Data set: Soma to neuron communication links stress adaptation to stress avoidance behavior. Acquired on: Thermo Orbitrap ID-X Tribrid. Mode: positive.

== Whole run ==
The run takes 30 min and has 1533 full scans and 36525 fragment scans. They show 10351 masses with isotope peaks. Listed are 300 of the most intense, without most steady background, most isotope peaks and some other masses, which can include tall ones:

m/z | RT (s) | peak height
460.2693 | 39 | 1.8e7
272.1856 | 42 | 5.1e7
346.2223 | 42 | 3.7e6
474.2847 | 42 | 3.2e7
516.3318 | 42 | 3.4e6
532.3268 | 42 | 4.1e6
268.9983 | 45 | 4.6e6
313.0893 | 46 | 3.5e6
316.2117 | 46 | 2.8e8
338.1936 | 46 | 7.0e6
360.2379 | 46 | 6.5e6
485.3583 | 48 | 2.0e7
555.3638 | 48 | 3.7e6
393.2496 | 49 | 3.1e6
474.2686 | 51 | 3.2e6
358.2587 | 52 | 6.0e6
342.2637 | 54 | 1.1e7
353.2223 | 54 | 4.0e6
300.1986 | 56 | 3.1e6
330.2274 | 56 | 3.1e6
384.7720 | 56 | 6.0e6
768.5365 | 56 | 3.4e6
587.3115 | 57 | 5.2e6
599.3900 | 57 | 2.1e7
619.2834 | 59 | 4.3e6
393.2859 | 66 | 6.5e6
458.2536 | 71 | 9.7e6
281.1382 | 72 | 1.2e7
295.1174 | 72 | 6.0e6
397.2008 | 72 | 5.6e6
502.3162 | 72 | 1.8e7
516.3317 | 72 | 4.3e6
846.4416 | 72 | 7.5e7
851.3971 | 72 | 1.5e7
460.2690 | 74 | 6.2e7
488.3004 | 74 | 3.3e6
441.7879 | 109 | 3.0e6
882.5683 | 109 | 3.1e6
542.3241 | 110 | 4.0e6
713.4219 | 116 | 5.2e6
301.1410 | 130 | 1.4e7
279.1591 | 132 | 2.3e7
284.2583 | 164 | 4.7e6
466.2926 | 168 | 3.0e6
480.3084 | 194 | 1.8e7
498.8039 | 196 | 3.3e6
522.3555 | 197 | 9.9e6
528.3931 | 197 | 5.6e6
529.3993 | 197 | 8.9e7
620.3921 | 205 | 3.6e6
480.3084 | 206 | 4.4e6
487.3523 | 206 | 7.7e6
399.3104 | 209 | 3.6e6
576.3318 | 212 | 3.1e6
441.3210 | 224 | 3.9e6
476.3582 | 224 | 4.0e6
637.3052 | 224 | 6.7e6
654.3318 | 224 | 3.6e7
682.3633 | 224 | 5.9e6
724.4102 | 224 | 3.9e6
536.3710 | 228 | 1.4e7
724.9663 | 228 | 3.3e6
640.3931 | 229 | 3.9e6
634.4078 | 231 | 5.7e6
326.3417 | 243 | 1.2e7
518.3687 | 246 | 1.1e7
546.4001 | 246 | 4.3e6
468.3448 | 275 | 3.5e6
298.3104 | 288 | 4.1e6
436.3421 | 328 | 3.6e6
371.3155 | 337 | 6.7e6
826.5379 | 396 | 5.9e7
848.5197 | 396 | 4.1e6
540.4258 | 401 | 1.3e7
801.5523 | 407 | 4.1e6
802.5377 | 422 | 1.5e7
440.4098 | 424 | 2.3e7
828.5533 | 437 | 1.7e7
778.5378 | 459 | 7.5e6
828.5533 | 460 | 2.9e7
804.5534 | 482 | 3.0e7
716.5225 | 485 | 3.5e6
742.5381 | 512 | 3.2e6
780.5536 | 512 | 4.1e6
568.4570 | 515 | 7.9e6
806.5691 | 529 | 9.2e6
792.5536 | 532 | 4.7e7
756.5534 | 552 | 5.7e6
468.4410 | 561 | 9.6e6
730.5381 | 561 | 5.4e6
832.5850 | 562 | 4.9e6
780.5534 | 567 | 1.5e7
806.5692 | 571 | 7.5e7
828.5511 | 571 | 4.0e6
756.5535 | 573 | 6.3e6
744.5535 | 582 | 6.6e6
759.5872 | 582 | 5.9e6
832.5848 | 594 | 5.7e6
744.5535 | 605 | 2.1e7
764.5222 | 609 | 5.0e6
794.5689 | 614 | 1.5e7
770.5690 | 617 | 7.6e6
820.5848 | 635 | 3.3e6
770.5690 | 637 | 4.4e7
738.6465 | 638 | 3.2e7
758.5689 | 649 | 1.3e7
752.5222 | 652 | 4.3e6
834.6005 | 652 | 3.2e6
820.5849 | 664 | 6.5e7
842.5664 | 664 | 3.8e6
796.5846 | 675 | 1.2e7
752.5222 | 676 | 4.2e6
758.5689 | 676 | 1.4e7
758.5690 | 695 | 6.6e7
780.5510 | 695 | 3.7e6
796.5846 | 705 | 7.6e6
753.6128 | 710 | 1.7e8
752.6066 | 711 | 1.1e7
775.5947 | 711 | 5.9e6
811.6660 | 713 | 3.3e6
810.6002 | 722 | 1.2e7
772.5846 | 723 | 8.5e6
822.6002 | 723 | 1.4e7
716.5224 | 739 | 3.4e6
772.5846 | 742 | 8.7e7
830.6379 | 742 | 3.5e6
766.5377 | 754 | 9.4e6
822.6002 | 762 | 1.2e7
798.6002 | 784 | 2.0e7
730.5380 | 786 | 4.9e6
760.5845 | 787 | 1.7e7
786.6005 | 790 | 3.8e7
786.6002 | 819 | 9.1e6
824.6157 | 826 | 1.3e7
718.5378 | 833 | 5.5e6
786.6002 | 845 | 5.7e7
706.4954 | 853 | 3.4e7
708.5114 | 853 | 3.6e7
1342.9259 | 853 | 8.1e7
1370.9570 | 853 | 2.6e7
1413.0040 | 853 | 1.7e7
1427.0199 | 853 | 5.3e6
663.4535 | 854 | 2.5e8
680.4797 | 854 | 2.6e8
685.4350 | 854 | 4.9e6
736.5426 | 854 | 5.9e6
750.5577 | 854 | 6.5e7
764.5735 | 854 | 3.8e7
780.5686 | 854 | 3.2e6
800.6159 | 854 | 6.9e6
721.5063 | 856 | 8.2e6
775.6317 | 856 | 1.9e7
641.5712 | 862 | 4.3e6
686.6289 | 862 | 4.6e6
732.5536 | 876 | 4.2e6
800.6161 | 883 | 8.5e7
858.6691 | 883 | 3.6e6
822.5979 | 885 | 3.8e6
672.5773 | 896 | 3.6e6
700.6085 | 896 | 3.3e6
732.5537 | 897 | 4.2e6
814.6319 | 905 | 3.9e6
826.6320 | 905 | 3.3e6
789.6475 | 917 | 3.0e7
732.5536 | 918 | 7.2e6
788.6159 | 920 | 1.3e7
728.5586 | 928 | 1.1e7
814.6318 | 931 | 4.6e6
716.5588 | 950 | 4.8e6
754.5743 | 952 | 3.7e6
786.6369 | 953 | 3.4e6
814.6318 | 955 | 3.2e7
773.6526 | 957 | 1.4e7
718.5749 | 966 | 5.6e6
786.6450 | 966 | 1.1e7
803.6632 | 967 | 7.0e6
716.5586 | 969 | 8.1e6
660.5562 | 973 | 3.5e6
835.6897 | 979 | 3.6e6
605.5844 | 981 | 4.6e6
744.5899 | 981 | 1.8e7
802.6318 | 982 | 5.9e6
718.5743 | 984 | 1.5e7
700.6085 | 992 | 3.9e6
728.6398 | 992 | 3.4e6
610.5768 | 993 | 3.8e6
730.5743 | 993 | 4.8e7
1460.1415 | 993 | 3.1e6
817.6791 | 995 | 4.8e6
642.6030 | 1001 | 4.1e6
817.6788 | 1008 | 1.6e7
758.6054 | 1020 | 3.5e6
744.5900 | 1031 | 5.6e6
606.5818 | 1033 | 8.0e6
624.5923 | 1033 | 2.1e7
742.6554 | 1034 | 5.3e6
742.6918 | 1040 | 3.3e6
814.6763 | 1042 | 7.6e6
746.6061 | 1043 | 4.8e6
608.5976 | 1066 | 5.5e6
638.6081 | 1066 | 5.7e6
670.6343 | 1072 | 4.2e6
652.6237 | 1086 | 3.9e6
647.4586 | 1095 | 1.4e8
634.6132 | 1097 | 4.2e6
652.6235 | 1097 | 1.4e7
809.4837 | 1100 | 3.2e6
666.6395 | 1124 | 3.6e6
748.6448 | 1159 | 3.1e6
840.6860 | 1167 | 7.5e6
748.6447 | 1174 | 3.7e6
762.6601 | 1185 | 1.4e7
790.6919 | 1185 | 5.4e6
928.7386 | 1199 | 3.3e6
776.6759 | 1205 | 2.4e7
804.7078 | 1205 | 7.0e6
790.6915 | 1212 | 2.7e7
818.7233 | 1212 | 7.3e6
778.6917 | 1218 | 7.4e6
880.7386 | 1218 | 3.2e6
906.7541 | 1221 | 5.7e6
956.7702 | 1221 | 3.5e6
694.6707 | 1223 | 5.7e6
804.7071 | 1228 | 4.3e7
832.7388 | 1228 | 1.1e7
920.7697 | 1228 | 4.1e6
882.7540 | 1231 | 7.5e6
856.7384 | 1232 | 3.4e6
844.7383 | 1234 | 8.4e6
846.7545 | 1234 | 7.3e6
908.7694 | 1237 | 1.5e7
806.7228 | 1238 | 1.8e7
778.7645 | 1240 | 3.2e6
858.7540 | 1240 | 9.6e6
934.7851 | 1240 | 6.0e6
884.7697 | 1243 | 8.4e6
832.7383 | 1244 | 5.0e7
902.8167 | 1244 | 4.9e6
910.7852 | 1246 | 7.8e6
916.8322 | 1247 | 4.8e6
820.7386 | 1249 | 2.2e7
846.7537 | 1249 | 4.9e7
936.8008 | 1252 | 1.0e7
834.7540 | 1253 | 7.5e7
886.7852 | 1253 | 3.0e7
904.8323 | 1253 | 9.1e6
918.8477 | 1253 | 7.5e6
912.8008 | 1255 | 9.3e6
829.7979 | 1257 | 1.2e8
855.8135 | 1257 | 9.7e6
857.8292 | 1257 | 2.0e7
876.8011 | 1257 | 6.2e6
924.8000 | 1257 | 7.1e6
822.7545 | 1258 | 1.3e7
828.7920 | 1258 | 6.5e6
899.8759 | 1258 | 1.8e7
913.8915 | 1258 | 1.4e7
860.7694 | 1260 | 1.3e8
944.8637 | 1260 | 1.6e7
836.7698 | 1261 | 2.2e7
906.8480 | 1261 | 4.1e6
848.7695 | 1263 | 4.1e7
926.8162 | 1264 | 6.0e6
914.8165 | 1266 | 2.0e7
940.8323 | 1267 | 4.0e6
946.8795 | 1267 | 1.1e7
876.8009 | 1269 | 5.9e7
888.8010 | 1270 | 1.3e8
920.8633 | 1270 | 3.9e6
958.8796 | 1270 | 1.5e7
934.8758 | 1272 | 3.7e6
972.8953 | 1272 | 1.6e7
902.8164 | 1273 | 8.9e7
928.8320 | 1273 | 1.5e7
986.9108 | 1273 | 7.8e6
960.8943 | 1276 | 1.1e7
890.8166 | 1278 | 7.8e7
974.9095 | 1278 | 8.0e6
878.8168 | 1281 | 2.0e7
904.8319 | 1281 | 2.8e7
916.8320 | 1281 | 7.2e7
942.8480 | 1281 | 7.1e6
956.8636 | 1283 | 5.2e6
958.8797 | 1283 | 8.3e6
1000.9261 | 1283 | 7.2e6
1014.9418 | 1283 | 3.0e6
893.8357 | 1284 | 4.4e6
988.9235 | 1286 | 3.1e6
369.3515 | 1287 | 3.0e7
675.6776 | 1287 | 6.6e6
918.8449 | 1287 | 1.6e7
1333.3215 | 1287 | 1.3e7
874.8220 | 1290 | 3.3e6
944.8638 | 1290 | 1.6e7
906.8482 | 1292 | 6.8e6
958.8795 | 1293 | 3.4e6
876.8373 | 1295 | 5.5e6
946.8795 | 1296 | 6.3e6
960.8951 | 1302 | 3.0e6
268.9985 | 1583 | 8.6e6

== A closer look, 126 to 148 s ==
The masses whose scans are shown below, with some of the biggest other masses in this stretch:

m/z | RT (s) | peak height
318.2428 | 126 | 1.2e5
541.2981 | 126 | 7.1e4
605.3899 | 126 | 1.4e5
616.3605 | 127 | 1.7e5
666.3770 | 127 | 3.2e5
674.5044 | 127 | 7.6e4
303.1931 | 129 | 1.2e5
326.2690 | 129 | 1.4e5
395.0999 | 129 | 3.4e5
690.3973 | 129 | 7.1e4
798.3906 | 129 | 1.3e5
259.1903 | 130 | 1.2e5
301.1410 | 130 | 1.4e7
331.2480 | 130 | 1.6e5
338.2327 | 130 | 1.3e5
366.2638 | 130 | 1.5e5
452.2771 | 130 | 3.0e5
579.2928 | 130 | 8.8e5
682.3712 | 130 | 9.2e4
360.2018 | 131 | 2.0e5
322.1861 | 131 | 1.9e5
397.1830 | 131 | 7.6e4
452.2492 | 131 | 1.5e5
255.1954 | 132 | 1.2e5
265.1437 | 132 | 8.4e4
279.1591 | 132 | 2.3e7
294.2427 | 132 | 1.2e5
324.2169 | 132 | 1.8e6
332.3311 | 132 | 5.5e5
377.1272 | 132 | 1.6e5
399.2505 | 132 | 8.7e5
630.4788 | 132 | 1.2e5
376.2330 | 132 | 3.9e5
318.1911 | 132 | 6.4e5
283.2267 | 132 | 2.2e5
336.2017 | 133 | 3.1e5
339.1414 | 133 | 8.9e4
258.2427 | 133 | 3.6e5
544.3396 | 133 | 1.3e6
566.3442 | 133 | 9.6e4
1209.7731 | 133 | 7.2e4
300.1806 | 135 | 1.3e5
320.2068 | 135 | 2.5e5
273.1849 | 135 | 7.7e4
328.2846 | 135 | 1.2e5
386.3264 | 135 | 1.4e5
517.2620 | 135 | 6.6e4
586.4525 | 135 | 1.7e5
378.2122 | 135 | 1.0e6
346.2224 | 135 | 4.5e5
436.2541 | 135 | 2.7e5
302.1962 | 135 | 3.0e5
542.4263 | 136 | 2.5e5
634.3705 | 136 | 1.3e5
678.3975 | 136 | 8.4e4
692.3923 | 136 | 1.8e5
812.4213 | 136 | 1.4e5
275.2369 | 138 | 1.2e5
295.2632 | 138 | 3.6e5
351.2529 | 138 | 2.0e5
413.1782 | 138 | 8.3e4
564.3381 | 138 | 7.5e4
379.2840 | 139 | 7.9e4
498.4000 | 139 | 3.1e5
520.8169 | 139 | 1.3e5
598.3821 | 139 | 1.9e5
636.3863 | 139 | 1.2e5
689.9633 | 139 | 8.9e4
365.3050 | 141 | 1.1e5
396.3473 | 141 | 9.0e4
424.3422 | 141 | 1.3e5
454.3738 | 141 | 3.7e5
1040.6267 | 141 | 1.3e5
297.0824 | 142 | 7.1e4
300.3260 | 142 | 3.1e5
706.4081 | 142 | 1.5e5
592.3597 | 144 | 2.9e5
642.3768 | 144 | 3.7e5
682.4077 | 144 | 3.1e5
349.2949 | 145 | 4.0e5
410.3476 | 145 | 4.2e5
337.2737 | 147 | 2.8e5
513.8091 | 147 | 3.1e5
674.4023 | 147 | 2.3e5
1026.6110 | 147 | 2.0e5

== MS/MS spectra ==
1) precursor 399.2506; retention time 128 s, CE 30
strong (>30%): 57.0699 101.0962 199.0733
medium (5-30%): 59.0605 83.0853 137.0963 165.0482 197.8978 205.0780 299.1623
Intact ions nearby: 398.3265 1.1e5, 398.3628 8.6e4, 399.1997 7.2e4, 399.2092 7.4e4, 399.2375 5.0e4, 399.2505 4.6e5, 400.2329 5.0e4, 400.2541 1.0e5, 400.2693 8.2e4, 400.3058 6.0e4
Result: [M+H]+ of C18H39O7P, probably Tri(butoxyethyl)phosphate, CCCCOCCOP(=O)(OCCOCCCC)OCCOCCCC. Estimated probability 0.80. Likely class: Organic phosphoric acids and derivatives.
Assigned peaks:
- 57.0699: C4H9+ (piece *CCCC)
- 83.0853: C6H11+
- 101.0962: C6H13O+ (piece *CCOCCCC)
- 137.0963: C9H13O+
- 199.0733: C6H16O5P+
- 299.1623: C12H28O6P+ (piece *OP(=O)(OCCOCCCC)OCCOCCCC)
Possible structures for C18H39O7P [M+H]+ (probability):
- 0.80 Tri(butoxyethyl)phosphate, CCCCOCCOP(=O)(OCCOCCCC)OCCOCCCC
- 0.04 tris[2-(2-methylpropoxy)ethyl] phosphate, CC(C)COCCOP(=O)(OCCOCC(C)C)OCCOCC(C)C
- 0.16 not listed

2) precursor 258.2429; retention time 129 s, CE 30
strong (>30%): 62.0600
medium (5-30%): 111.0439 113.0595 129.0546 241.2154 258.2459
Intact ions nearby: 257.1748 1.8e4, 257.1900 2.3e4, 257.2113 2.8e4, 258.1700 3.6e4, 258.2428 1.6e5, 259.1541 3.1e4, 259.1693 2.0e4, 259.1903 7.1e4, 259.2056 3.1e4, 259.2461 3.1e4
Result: Fragments are those of a N-acylethanolamine. Mass fits NAE 13:0, C15H31NO2, as [M+H]+. The spectrum gives chain length, not branching or attachment site.
Assigned peaks:
- 62.0600: C2H8NO+
- 113.0595: C6H9O2+
- 241.2154: C15H29O2+ loss of NH3

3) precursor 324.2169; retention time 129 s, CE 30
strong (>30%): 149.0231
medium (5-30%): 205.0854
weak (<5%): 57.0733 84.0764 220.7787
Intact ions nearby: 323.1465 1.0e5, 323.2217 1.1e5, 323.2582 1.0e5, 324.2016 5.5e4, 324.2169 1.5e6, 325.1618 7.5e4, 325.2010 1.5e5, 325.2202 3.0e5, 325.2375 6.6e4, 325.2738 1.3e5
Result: Composition C18H30NO4+; not identified further. Estimated probability 0.98. Likely class: Benzene and substituted derivatives.
Assigned peaks:
- 149.0231: C8H5O3+

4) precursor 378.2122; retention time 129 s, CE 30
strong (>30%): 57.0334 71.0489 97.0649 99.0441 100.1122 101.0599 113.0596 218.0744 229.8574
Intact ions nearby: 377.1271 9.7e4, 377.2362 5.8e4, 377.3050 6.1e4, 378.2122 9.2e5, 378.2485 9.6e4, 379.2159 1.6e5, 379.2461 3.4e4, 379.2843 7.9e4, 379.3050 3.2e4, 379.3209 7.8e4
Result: Composition C17H32NO8+; not identified further. Estimated probability 0.98.
Assigned peaks:
- 57.0334: C3H5O+
- 71.0489: C4H7O+
- 97.0649: C6H9O+
- 99.0441: C5H7O2+
- 101.0599: C5H9O2+
- 113.0596: C6H9O2+

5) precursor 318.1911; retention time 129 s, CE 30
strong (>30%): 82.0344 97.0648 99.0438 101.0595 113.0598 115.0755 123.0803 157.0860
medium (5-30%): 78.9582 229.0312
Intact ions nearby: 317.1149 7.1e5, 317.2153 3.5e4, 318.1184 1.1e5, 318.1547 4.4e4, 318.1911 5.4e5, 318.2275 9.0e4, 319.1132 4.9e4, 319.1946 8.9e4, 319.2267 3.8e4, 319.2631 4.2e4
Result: Best ion formula, uncertain: C15H28NO6+. Estimated probability 0.87.
Assigned peaks:
- 97.0648: C6H9O+
- 99.0438: C5H7O2+
- 101.0595: C5H9O2+
- 113.0598: C6H9O2+
- 115.0755: C6H11O2+
- 123.0803: C8H11O+
- 157.0860: C8H13O3+

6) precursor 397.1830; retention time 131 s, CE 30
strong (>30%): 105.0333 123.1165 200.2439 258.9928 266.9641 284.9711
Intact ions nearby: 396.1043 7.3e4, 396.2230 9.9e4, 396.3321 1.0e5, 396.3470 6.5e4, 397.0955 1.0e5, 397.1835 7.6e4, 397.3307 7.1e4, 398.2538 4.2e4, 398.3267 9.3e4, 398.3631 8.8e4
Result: Best ion formula, uncertain: C18H30NaO8+. Another ion of the same compound would help confirm this. Much of the strong signal is not assigned to this ion. The spectrum may be mixed.

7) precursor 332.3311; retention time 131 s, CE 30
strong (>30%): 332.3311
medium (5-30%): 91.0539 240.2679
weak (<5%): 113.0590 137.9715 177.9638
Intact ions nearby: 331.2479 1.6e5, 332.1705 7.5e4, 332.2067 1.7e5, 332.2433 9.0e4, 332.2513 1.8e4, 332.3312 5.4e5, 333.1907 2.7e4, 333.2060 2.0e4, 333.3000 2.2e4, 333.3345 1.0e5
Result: [M]+ of C23H42N; a weak lead is Benzyl-dimethyl-tetradecylammonium, CCCCCCCCCCCCCC[N+](C)(C)Cc1ccccc1 or something close to it. Estimated probability 0.67. Likely class: Benzene and substituted derivatives.
Assigned peaks:
- 91.0539: C7H7+
- 240.2679: C16H34N+ loss of C7H8
- 332.3311: C23H42N+ (precursor)
Possible structures for C23H42N [M]+ (probability):
- 0.32 Benzyl-dimethyl-tetradecylammonium, CCCCCCCCCCCCCC[N+](C)(C)Cc1ccccc1
- 0.68 not listed

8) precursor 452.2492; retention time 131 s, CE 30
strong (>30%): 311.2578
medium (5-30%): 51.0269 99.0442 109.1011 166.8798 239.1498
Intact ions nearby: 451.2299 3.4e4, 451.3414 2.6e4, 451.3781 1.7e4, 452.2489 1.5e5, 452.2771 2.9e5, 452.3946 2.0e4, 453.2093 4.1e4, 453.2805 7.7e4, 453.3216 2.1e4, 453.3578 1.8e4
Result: Candidate ion formulas, none certain: C20H38NO10+, score 0.53. Top candidate: [M+NH4]+ of C20H34O10. Under C20H38NO10+: fragments: 311.2578 C19H35O3+, 109.1011 C8H13+, 99.0442 C5H7O2+. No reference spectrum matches. The spectrum may be mixed.

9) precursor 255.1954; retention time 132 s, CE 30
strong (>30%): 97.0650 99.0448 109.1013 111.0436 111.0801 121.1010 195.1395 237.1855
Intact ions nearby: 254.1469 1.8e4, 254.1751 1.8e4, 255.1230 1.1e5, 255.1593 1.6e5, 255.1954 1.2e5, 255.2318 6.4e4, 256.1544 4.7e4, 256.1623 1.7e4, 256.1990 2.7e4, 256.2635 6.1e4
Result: Likely formula C15H26O3 ([M+H]+, ion C15H27O3+). Estimated probability 0.87. The spectrum may be mixed.
Assigned peaks:
- 97.0650: C6H9O+
- 99.0448: C5H7O2+
- 109.1013: C8H13+
- 111.0436: C6H7O2+
- 111.0801: C7H11O+
- 121.1010: C9H13+
- 237.1855: C15H25O2+ loss of H2O

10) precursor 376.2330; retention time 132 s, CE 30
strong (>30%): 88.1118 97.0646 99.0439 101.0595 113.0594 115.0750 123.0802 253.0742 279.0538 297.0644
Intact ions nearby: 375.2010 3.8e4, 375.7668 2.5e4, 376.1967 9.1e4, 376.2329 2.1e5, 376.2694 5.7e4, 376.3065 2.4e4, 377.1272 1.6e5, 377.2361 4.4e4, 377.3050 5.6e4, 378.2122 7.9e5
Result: Best ion formula, uncertain: C18H34NO7+. This scan alone may not settle the call. Estimated probability 0.80. The spectrum may be mixed.
Assigned peaks:
- 88.1118: C5H14N+
- 97.0646: C6H9O+
- 99.0439: C5H7O2+
- 101.0595: C5H9O2+
- 113.0594: C6H9O2+
- 115.0750: C6H11O2+
- 123.0802: C8H11O+

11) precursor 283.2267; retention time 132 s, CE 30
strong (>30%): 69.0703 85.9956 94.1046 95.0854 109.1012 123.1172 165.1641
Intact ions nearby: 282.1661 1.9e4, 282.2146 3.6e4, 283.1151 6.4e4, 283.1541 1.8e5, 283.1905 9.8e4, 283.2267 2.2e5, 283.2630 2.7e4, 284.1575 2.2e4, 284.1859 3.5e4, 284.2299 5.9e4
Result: Composition C17H31O3+; not identified further. Estimated probability 0.97.
Assigned peaks:
- 69.0703: C5H9+
- 95.0854: C7H11+
- 109.1012: C8H13+
- 123.1172: C9H15+
- 165.1641: C12H21+

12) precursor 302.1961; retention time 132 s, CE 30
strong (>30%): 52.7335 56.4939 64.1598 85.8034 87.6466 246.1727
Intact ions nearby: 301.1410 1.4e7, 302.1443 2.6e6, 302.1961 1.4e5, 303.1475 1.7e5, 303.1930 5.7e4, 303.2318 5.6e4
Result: Composition C15H28NO5+; not identified further. This scan alone may not settle the call. The spectrum may be mixed.

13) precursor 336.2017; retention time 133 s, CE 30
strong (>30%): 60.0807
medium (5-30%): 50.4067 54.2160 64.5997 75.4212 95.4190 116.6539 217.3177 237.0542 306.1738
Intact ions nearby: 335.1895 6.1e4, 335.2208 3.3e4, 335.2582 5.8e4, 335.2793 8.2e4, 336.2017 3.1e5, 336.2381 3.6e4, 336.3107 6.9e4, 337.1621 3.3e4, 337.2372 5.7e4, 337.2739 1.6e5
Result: Composition C15H30NO7+; not identified further. This scan alone may not settle the call. Much of the strong signal is not assigned to this ion.

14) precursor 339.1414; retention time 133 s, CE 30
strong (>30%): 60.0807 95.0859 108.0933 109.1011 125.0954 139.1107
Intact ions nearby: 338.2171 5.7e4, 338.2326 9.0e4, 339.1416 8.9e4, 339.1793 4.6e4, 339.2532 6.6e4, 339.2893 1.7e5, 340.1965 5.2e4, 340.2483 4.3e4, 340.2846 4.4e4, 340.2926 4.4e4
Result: Likely formula C15H24O7 ([M+Na]+, ion C15H24NaO7+). Another ion of the same compound would help confirm this. Estimated probability 0.75. The spectrum may be mixed.
Assigned peaks:
- 95.0859: C7H11+
- 109.1011: C8H13+
- 125.0954: C8H13O+
- 139.1107: C9H15O+

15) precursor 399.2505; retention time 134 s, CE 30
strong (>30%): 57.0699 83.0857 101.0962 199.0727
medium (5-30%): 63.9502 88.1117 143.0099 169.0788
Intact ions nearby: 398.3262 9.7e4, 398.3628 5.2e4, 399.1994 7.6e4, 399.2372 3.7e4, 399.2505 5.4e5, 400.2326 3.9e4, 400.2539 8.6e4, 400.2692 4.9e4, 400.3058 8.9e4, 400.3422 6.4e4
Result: [M+H]+ of C18H39O7P, probably Tri(butoxyethyl)phosphate, CCCCOCCOP(=O)(OCCOCCCC)OCCOCCCC. Estimated probability 0.81. Likely class: Organic phosphoric acids and derivatives.
Assigned peaks:
- 57.0699: C4H9+ (piece *CCCC)
- 83.0857: C6H11+
- 101.0962: C6H13O+ (piece *CCOCCCC)
- 143.0099: C2H8O5P+
- 199.0727: C6H16O5P+
Possible structures for C18H39O7P [M+H]+ (probability):
- 0.81 Tri(butoxyethyl)phosphate, CCCCOCCOP(=O)(OCCOCCCC)OCCOCCCC
- 0.04 tris[2-(2-methylpropoxy)ethyl] phosphate, CC(C)COCCOP(=O)(OCCOCC(C)C)OCCOCC(C)C
- 0.15 not listed

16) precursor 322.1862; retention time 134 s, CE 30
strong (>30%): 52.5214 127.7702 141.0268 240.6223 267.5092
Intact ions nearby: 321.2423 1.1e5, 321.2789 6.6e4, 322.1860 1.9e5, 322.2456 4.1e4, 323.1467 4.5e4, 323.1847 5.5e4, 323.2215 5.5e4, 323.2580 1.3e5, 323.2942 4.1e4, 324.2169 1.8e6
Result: Best ion formula, uncertain: C14H28NO7+. Another ion of the same compound would help confirm this. Much of the strong signal is not assigned to this ion.

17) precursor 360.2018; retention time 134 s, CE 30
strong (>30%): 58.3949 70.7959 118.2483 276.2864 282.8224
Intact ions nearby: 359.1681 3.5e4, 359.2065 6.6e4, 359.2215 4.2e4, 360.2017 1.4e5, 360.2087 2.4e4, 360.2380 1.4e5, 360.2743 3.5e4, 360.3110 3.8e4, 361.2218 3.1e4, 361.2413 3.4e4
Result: Best ion formula, uncertain: C17H30NO7+. This scan alone may not settle the call. Much of the strong signal is not assigned to this ion. The spectrum may be mixed.

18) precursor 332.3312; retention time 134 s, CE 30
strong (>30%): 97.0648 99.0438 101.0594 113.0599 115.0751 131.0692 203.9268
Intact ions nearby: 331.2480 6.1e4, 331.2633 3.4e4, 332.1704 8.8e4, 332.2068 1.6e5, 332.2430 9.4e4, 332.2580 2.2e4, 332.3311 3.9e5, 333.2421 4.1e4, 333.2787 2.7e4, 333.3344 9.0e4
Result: Composition C23H42N+; not identified further. This scan alone may not settle the call. Much of the strong signal is not assigned to this ion.

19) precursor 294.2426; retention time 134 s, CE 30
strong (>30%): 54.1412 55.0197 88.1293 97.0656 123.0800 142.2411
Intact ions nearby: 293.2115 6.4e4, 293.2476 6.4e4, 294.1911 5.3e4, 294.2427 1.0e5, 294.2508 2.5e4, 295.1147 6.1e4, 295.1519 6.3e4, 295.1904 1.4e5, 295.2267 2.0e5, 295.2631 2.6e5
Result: Best ion formula, uncertain: C18H32NO2+. Much of the strong signal is not assigned to this ion. The spectrum may be mixed.

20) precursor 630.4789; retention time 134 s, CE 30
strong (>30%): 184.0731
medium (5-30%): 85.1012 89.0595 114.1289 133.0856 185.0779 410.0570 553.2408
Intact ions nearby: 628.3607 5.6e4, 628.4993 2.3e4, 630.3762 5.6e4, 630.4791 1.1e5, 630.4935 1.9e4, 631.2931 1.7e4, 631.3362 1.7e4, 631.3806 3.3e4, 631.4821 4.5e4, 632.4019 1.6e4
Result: Low-mass fragments fit 133.0856 C6H13O3+, 89.0595 C4H9O2+, 85.1012 C6H13+. Often a marker: 89.0595 (polyethylene glycol unit); isomers are possible. No formula scored well. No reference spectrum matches.

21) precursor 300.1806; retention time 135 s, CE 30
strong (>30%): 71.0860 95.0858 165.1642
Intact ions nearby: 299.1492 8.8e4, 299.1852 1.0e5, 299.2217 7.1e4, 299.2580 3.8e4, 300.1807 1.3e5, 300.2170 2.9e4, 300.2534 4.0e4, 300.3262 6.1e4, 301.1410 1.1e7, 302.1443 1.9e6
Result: Best ion formula, uncertain: C15H26NO5+. Estimated probability 0.89. The spectrum may be mixed.
Assigned peaks:
- 71.0860: C5H11+
- 95.0858: C7H11+
- 165.1642: C12H21+

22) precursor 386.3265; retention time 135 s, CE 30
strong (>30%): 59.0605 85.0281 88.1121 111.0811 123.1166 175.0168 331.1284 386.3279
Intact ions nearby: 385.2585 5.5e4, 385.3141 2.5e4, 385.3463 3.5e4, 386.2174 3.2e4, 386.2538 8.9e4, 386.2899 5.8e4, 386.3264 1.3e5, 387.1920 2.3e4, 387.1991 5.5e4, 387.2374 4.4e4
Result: Composition C22H44NO4+; not identified further. Estimated probability 0.98. Likely class: Fatty Acyls. This scan alone may not settle the call. The spectrum may be mixed.
Assigned peaks:
- 85.0281: C4H5O2+
- 88.1121: C5H14N+
- 111.0811: C7H11O+
- 123.1166: C9H15+
- 386.3279: C22H44NO4+ (precursor)

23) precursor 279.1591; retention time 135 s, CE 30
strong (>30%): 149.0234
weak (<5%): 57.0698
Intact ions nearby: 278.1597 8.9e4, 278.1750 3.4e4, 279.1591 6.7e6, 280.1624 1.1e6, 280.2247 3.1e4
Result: [M+H]+ of C16H22O4; a weak lead is Dibutyl phthalate, CCCCOC(=O)c1ccccc1C(=O)OCCCC or something close to it. Estimated probability 0.55. Likely class: Benzene and substituted derivatives.
Assigned peaks:
- 149.0234: C8H5O3+

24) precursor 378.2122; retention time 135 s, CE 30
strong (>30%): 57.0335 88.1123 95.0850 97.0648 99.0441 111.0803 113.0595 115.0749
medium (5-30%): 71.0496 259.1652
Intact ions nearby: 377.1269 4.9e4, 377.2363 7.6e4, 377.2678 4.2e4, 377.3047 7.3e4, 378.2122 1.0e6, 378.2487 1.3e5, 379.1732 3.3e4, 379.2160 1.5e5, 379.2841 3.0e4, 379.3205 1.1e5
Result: Composition C17H32NO8+; not identified further. Estimated probability 0.98.
Assigned peaks:
- 57.0335: C3H5O+
- 71.0496: C4H7O+
- 95.0850: C7H11+
- 97.0648: C6H9O+
- 99.0441: C5H7O2+
- 111.0803: C7H11O+
- 113.0595: C6H9O2+
- 115.0749: C6H11O2+

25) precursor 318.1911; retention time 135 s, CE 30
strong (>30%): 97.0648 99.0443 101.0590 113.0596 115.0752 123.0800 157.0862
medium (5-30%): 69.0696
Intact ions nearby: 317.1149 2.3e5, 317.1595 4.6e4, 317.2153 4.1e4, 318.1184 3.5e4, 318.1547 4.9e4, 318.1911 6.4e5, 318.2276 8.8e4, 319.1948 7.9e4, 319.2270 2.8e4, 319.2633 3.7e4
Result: Best ion formula, uncertain: C15H28NO6+. Estimated probability 0.87.
Assigned peaks:
- 69.0696: C5H9+
- 97.0648: C6H9O+
- 99.0443: C5H7O2+
- 101.0590: C5H9O2+
- 113.0596: C6H9O2+
- 115.0752: C6H11O2+
- 123.0800: C8H11O+
- 157.0862: C8H13O3+

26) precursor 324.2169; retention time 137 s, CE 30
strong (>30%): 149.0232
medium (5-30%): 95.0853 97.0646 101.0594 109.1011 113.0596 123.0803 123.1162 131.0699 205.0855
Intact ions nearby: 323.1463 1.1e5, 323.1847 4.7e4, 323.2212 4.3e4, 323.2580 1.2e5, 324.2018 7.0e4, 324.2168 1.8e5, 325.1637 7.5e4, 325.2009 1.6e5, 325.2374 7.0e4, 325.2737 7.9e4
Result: Composition C18H30NO4+; not identified further. Estimated probability 1.00. Likely class: Benzene and substituted derivatives.
Assigned peaks:
- 95.0853: C7H11+
- 97.0646: C6H9O+
- 101.0594: C5H9O2+
- 109.1011: C8H13+
- 113.0596: C6H9O2+
- 123.0803: C8H11O+
- 123.1162: C9H15+
- 131.0699: C6H11O3+
- 149.0232: C8H5O3+
Possible structures for C18H26O4 [M+NH4]+ (probability):
- 0.14 Dipentyl phthalate, CCCCCOC(=O)c1ccccc1C(=O)OCCCCC
- 0.04 bis(2-methylbutan-2-yl) benzene-1,2-dicarboxylate, CCC(C)(C)OC(=O)c1ccccc1C(=O)OC(C)(C)CC
- 0.82 not listed

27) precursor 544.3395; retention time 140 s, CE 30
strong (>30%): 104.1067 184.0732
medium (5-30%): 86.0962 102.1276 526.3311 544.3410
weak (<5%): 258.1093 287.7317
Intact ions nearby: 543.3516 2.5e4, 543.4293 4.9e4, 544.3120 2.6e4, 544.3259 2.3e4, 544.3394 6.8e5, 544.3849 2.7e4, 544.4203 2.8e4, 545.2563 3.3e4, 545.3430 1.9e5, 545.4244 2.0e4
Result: LPC 20:4, C28H50NO7P, [M+H]+; lysophosphatidylcholine by its class-specific fragments. The chain is known only by its carbons and double bonds.
Assigned peaks:
- 86.0962: C5H12N+
- 102.1276: C6H16N+
- 104.1067: C5H14NO+
- 184.0732: C5H15NO4P+
- 544.3410: C28H51NO7P+ (precursor)

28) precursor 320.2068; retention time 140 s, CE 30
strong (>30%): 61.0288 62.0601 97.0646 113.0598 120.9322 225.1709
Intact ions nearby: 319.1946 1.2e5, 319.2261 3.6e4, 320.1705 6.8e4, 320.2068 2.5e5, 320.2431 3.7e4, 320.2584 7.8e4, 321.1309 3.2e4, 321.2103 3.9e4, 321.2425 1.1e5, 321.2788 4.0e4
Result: Best ion formula, uncertain: C15H30NO6+. Estimated probability 0.77.
Assigned peaks:
- 61.0288: C2H5O2+
- 62.0601: C2H8NO+
- 97.0646: C6H9O+
- 113.0598: C6H9O2+

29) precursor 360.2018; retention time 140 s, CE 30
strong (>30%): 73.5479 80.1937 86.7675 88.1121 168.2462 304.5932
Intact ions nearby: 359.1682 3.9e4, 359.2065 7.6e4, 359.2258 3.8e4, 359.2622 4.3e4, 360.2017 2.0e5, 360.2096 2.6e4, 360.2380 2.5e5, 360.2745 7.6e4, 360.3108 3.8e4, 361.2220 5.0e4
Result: Best ion formula, uncertain: C17H30NO7+. This scan alone may not settle the call. Much of the strong signal is not assigned to this ion. The spectrum may be mixed.

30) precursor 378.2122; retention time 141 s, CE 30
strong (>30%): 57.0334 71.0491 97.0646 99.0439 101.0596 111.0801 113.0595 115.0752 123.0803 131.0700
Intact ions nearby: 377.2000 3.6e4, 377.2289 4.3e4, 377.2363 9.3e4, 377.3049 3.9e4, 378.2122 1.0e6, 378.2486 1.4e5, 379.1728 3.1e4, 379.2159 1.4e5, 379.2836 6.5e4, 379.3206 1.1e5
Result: Best ion formula, uncertain: C17H32NO8+. Estimated probability 0.59.
Assigned peaks:
- 57.0334: C3H5O+
- 71.0491: C4H7O+
- 97.0646: C6H9O+
- 99.0439: C5H7O2+
- 101.0596: C5H9O2+
- 111.0801: C7H11O+
- 113.0595: C6H9O2+
- 115.0752: C6H11O2+
- 123.0803: C8H11O+
- 131.0700: C6H11O3+

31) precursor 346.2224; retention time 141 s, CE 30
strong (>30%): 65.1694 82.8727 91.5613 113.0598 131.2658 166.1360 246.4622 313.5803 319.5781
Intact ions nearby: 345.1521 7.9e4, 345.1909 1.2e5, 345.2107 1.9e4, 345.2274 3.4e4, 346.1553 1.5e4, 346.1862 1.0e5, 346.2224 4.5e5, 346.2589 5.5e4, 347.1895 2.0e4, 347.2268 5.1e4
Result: Composition C17H32NO6+; not identified further. This scan alone may not settle the call. Much of the strong signal is not assigned to this ion.

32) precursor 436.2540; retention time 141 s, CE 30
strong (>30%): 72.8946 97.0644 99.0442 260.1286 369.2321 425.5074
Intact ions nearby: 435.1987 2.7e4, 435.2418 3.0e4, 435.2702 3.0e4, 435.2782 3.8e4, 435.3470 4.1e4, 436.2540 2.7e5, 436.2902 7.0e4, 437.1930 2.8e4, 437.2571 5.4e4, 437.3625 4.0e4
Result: Best ion formula, uncertain: C20H38NO9+. Another ion of the same compound would help confirm this.

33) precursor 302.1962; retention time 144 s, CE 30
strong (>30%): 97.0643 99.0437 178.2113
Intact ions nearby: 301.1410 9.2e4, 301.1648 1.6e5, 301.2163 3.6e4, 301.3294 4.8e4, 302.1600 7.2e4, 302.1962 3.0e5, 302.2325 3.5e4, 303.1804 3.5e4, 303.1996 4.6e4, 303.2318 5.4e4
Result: Composition C15H28NO5+; not identified further. Estimated probability 0.97.
Assigned peaks:
- 97.0643: C6H9O+
- 99.0437: C5H7O2+

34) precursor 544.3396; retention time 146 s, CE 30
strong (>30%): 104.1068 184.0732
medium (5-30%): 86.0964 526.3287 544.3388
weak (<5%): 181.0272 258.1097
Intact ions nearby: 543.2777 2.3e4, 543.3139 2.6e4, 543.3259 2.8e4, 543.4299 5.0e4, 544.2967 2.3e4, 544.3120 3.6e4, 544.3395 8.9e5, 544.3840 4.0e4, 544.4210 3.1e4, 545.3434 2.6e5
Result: Level 3: LPC 20:4 | C28H50NO7P | [M+H]+.
Assigned peaks:
- 86.0964: C5H12N+
- 104.1068: C5H14NO+
- 184.0732: C5H15NO4P+
- 526.3287: C28H49NO6P+ loss of H2O
- 544.3388: C28H51NO7P+ (precursor)

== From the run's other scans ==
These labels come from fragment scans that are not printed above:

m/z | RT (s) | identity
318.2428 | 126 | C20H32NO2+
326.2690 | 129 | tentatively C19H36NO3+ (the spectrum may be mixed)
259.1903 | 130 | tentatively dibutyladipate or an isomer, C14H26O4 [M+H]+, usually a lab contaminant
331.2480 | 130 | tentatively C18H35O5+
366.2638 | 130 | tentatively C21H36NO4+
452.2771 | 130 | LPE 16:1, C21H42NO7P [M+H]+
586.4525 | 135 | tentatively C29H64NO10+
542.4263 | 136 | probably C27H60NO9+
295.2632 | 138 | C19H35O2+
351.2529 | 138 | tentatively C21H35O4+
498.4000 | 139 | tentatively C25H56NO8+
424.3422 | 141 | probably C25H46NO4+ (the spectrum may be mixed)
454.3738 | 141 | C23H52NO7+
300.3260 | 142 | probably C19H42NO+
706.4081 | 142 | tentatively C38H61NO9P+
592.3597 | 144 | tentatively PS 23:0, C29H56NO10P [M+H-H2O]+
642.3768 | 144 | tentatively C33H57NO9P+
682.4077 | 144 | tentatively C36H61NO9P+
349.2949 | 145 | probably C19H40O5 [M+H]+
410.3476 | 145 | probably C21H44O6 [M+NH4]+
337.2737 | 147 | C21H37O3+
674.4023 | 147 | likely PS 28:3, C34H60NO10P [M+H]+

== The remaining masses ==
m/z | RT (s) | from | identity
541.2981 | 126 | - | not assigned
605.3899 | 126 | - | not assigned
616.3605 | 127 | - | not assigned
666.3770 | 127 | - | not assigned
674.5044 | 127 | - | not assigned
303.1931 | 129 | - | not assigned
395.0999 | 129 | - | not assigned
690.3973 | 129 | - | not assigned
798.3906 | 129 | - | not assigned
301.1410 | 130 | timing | probably [M+Na]+ of the molecule that gives 279.1591 (tentatively Dibutyl phthalate or an isomer), usually a lab contaminant
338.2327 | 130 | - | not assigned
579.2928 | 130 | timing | probably [2M+Na]+ of the molecule that gives 279.1591 (tentatively Dibutyl phthalate or an isomer), usually a lab contaminant
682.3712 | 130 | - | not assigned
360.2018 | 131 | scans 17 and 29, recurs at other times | tentatively C17H30NO7+ (the spectrum may be mixed) (perhaps background, or a peak's tail)
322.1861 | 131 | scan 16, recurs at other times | tentatively C14H28NO7+ (the spectrum may be mixed) (perhaps background, or a peak's tail)
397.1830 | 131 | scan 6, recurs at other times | tentatively C18H30NaO8+ (the spectrum may be mixed) (perhaps background, or a peak's tail)
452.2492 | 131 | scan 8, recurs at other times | not assigned (perhaps background, or a peak's tail)
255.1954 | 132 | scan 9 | probably C15H26O3 [M+H]+ (the spectrum may be mixed)
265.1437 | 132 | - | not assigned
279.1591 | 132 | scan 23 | tentatively Dibutyl phthalate or an isomer, C16H22O4 [M+H]+, usually a lab contaminant
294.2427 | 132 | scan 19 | tentatively C18H32NO2+ (the spectrum may be mixed)
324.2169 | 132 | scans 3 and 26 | C18H30NO4+
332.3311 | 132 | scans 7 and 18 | tentatively Benzyl-dimethyl-tetradecylammonium or an isomer, C23H42N [M]+, usually a lab contaminant
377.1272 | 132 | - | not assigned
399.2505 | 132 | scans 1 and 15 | likely Tri(butoxyethyl)phosphate, C18H39O7P [M+H]+, usually a lab contaminant
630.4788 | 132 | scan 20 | not assigned
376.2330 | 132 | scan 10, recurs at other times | tentatively C18H34NO7+ (the spectrum may be mixed) (perhaps background, or a peak's tail)
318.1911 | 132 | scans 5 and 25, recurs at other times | tentatively C15H28NO6+ (perhaps background, or a peak's tail)
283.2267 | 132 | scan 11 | C17H31O3+
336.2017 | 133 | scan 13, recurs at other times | probably C15H30NO7+ (the spectrum may be mixed) (perhaps background, or a peak's tail)
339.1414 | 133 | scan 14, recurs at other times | probably C15H24O7 [M+Na]+ (the spectrum may be mixed) (perhaps background, or a peak's tail)
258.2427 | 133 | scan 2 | NAE 13:0, C15H31NO2 [M+H]+
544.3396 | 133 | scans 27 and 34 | LPC 20:4, C28H50NO7P [M+H]+
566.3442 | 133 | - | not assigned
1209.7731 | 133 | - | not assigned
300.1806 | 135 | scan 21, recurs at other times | tentatively C15H26NO5+ (the spectrum may be mixed) (perhaps background, or a peak's tail)
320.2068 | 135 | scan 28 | tentatively C15H30NO6+
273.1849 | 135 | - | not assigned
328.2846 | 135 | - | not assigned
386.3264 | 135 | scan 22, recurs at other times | probably C22H44NO4+ (the spectrum may be mixed) (perhaps background, or a peak's tail)
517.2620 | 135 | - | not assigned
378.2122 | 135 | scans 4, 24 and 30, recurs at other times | C17H32NO8+ (perhaps background, or a peak's tail)
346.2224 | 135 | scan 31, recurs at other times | probably C17H32NO6+ (the spectrum may be mixed) (perhaps background, or a peak's tail)
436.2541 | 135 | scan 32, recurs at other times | tentatively C20H38NO9+ (perhaps background, or a peak's tail)
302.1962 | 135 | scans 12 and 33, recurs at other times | probably C15H28NO5+ (the spectrum may be mixed) (perhaps background, or a peak's tail)
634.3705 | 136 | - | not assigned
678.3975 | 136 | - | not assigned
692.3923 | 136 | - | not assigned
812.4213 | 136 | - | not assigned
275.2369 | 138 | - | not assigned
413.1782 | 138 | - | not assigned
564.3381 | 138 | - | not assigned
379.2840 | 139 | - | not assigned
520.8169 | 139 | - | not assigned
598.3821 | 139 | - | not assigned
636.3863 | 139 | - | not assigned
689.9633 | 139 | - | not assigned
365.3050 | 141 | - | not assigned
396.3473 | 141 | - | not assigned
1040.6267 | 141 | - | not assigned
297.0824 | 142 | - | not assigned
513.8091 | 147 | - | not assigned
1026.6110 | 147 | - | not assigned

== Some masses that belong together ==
- At 132 s, 3 masses probably come from one molecule, tentatively Dibutyl phthalate or an isomer (C16H22O4), usually a lab contaminant: 279.1591 [M+H]+, 301.1410 [M+Na]+ and 579.2928 [2M+Na]+.